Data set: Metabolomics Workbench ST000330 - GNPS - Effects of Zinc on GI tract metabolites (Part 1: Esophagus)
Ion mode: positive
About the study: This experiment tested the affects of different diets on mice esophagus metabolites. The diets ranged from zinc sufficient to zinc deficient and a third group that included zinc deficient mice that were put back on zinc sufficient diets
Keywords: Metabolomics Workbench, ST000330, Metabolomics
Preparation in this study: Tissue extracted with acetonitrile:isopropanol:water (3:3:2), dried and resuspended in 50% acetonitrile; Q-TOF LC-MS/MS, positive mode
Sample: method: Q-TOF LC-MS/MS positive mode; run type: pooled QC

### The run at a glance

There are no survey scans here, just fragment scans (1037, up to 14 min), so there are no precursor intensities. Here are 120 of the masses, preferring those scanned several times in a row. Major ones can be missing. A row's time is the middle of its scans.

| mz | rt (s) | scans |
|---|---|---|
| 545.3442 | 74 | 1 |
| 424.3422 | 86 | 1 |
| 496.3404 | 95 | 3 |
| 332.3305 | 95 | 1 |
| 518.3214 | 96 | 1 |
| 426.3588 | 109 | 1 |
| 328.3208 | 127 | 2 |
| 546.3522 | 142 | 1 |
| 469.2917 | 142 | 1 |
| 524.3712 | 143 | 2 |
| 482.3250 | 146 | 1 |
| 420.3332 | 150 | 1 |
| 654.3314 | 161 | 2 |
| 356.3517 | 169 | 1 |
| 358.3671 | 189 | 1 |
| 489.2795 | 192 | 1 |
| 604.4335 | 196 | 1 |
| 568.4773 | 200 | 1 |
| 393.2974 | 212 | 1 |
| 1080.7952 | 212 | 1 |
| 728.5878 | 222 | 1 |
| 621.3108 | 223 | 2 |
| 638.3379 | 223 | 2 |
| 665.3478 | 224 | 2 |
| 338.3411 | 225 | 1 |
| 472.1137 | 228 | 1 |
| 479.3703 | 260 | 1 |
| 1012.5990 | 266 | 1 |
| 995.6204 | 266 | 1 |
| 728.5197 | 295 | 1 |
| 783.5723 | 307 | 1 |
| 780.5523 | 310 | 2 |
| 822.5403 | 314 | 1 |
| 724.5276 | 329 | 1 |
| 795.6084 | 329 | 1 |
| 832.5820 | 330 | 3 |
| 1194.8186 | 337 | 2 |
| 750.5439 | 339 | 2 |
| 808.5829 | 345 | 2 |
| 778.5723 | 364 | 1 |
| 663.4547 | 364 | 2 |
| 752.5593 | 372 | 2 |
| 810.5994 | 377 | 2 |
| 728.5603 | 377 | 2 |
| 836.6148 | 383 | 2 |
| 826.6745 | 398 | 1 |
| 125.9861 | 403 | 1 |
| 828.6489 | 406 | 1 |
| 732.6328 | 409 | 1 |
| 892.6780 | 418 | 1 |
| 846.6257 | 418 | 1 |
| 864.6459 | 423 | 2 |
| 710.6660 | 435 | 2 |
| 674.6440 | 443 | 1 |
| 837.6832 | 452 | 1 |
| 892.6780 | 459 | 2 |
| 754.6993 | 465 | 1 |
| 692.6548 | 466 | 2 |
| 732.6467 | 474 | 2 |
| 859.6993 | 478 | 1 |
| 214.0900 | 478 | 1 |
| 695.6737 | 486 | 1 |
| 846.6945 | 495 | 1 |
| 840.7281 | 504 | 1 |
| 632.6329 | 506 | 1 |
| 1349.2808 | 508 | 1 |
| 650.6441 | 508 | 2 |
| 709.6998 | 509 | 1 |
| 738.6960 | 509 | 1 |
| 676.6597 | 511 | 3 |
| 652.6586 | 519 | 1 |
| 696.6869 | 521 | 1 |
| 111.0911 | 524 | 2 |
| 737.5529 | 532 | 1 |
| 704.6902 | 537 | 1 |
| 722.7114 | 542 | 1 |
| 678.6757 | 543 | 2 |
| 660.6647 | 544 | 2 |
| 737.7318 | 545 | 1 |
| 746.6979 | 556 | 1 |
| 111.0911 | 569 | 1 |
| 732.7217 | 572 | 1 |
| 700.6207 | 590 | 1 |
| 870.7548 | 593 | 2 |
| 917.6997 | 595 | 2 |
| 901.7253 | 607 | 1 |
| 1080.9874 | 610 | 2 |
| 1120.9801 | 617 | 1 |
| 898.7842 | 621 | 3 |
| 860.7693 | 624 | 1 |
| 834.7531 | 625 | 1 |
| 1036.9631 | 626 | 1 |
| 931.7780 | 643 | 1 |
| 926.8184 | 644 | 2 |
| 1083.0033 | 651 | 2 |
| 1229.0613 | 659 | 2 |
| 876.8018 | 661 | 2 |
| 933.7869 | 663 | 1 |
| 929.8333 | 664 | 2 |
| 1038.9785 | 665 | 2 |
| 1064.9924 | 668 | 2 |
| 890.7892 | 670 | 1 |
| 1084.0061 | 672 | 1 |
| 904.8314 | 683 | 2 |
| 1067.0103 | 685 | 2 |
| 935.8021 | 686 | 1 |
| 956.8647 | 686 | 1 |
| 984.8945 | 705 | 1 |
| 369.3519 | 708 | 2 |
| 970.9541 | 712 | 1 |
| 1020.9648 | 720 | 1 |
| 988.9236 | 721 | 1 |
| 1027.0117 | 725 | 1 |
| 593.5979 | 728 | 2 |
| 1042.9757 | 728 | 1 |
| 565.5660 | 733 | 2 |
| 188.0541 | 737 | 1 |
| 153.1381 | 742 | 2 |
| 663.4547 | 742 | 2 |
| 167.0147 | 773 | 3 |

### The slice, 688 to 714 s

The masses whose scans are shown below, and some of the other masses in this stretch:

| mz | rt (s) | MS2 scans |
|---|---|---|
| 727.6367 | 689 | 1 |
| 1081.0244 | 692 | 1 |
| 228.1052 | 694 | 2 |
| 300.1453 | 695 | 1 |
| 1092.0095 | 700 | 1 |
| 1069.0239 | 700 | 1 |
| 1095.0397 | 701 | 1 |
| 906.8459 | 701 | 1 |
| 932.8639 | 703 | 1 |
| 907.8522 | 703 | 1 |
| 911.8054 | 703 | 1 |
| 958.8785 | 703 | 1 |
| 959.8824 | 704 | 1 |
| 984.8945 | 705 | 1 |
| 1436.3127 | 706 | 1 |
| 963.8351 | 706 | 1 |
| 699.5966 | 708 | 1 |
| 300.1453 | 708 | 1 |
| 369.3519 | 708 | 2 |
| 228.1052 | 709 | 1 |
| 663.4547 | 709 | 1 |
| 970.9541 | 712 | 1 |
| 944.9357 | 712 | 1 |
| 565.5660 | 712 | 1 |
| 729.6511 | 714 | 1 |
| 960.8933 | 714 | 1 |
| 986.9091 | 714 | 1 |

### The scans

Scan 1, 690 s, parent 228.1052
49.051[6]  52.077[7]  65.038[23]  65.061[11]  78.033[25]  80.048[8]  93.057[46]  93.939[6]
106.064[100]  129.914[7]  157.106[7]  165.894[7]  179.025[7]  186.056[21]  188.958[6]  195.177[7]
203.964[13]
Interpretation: C11H18NO2S+; most likely C11H17NO2S as [M+H]+. No structure assigned. Confidence 0.79.
Fragment ions:
m/z 106.064 C7H8N+
m/z 93.057 C6H7N+•
m/z 78.033 C5H4N+
m/z 65.038 C5H5+

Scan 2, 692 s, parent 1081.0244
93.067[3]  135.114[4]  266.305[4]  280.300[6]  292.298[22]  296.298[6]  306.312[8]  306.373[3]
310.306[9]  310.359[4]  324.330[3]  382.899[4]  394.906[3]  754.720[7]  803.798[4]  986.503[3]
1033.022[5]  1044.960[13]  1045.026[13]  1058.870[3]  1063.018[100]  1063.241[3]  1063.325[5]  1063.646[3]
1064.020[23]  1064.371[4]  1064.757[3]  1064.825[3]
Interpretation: Ion formula probably C71H134NO5+.

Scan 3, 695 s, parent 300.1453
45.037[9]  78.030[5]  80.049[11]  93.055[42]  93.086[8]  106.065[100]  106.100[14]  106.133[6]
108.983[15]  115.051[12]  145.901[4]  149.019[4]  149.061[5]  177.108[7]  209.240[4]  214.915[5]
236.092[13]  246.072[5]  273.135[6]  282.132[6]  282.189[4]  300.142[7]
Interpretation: Unknown.

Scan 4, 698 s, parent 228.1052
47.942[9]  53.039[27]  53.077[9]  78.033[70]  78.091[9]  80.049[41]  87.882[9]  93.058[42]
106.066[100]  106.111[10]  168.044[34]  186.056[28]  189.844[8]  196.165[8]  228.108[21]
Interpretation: C11H18NO2S+; most likely C11H17NO2S as [M+H]+. No structure assigned. A better scan would help confirm this. Confidence 0.74.
Fragment ions:
m/z 93.058 C6H7N+•
m/z 80.049 C5H6N+
m/z 78.033 C5H4N+
m/z 53.039 C4H5+

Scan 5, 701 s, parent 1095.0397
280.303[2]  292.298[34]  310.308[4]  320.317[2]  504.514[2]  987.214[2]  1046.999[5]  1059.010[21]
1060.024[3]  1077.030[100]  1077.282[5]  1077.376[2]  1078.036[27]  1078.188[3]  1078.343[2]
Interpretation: Ion formula probably C72H136NO5+.

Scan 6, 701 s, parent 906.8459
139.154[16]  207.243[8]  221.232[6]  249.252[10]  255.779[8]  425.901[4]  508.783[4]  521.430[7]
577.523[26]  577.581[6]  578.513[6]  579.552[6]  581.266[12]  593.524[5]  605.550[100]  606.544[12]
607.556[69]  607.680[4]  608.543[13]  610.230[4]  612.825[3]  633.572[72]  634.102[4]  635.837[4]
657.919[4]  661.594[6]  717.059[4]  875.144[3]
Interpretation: Ion formula probably C57H112NO6+.

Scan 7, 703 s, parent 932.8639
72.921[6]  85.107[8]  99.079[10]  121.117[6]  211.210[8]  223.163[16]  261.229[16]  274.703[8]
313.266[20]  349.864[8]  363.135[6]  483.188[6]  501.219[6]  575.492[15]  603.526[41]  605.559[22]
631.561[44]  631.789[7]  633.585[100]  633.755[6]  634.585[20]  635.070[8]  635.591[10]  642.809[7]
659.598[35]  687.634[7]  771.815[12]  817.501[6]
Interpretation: Ion formula C59H114NO6+; adduct and structure open.

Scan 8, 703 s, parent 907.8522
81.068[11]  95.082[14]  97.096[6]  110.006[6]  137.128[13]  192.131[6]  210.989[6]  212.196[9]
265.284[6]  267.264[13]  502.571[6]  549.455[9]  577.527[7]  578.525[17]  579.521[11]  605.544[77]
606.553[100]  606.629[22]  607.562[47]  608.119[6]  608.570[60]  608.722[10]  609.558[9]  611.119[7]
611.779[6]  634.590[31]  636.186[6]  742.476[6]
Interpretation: Ion formula probably C57H112NO6+.

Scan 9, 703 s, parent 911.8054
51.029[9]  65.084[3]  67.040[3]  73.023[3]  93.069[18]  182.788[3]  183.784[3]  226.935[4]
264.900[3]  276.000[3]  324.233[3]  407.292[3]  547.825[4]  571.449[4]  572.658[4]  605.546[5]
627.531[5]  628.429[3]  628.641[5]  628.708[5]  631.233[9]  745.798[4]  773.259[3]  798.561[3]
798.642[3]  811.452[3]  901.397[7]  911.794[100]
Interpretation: Ion formula probably C57H108NaO6+. This ion alone may not settle the call.

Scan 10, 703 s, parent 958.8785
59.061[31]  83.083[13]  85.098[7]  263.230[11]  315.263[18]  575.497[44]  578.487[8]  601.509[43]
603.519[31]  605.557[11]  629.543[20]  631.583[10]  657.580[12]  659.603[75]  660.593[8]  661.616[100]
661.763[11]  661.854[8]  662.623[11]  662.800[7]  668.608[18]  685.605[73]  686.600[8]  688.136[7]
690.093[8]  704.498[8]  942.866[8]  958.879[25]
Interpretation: Ion formula C61H116NO6+; adduct and structure open.

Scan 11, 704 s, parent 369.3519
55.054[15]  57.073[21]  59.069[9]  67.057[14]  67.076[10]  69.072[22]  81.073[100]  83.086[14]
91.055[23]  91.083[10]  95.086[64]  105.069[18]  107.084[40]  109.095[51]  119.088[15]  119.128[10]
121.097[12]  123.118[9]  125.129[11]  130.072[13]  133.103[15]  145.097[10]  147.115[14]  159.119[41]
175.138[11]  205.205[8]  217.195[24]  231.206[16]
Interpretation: Ion formula C27H45+; adduct and structure open. Some main peaks are unassigned, so the spectrum may be mixed.

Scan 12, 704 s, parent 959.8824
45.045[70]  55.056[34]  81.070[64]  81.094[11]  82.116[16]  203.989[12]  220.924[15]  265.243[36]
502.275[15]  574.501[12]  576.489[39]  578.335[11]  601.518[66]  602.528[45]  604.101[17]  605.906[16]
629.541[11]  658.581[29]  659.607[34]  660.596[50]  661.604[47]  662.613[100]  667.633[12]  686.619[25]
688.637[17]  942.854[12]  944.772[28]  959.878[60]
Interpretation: Ion formula C61H116NO6+; adduct and structure open. The selected precursor is its M+1 isotope peak.

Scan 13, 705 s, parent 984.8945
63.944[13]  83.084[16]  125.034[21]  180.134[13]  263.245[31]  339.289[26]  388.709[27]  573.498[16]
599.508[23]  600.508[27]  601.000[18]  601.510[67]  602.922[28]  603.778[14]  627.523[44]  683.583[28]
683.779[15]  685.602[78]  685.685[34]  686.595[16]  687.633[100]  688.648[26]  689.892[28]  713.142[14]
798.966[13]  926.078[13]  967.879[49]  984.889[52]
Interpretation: Ion formula C63H118NO6+; adduct and structure open.

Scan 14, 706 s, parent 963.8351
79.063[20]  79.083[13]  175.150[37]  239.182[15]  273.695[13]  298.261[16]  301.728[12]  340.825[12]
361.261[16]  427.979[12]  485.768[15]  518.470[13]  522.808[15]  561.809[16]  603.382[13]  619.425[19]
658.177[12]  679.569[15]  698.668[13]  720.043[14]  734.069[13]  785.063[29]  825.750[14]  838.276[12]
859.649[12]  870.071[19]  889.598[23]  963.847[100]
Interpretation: Ion formula C61H112NaO6+; adduct and structure open. This ion alone may not settle the call. Some main peaks are unassigned, so the spectrum may be mixed.

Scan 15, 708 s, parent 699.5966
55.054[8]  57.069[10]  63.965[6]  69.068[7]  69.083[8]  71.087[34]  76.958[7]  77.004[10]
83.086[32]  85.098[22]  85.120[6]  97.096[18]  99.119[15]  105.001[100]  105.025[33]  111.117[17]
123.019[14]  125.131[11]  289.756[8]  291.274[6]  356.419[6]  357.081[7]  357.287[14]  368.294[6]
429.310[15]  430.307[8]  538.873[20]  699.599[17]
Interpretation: No annotation.

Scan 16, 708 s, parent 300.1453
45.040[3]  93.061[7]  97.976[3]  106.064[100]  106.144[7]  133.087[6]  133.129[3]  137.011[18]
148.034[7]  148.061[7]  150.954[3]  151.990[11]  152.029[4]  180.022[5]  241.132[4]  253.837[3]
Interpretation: Unassigned.

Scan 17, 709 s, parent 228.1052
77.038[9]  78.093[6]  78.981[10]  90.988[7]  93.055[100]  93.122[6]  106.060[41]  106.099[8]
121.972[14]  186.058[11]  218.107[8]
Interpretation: Ion formula probably C11H18NO2S+. The call may need more than this one scan. Some main peaks are unassigned, so the spectrum may be mixed.

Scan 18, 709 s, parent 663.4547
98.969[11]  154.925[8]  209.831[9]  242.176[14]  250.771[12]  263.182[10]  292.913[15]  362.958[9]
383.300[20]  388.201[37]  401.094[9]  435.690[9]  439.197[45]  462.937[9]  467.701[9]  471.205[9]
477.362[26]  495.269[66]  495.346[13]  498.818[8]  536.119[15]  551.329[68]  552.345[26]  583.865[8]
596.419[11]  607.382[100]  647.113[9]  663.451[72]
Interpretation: Ion formula C42H64O4P+; adduct and structure open.

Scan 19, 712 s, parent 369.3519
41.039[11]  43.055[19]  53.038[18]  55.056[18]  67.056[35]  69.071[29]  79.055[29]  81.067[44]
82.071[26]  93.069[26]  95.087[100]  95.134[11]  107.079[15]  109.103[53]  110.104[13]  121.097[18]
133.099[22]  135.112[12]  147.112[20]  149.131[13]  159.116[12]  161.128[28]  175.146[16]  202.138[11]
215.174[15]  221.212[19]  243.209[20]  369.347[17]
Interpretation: Ion formula C27H45+; adduct and structure open. Some main peaks are unassigned, so the spectrum may be mixed.

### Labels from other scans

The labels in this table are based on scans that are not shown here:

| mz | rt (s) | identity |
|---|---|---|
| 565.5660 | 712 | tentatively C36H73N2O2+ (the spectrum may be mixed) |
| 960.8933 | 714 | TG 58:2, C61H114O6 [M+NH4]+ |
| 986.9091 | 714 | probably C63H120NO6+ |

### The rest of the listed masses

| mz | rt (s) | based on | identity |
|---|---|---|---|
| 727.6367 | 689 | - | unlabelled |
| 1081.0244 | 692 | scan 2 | tentatively C71H134NO5+ |
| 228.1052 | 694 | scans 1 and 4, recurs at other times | probably C11H17NO2S [M+H]+ (perhaps background, or a peak's tail) |
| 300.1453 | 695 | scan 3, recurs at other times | unlabelled (perhaps background, or a peak's tail) |
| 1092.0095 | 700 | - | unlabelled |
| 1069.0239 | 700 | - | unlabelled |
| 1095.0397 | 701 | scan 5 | tentatively C72H136NO5+ |
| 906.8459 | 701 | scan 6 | tentatively C57H112NO6+ |
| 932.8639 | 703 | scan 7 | probably C59H114NO6+ |
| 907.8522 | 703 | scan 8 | perhaps an isotope peak of C57H112NO6+ |
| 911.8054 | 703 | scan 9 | tentatively C57H108NaO6+ |
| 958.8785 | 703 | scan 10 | probably C61H116NO6+ |
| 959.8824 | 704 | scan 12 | perhaps an isotope peak of C61H116NO6+ |
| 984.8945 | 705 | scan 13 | probably C63H118NO6+ |
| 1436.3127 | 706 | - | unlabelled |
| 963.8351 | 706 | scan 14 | probably C61H112NaO6+ (the spectrum may be mixed) |
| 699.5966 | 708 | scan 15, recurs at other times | unlabelled (perhaps background, or a peak's tail) |
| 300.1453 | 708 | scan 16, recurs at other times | unlabelled (perhaps background, or a peak's tail) |
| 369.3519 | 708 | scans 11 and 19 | probably C27H45+ (the spectrum may be mixed) |
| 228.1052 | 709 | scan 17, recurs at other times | tentatively C11H18NO2S+ (the spectrum may be mixed) (perhaps background, or a peak's tail) |
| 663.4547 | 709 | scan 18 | probably C42H64O4P+ |
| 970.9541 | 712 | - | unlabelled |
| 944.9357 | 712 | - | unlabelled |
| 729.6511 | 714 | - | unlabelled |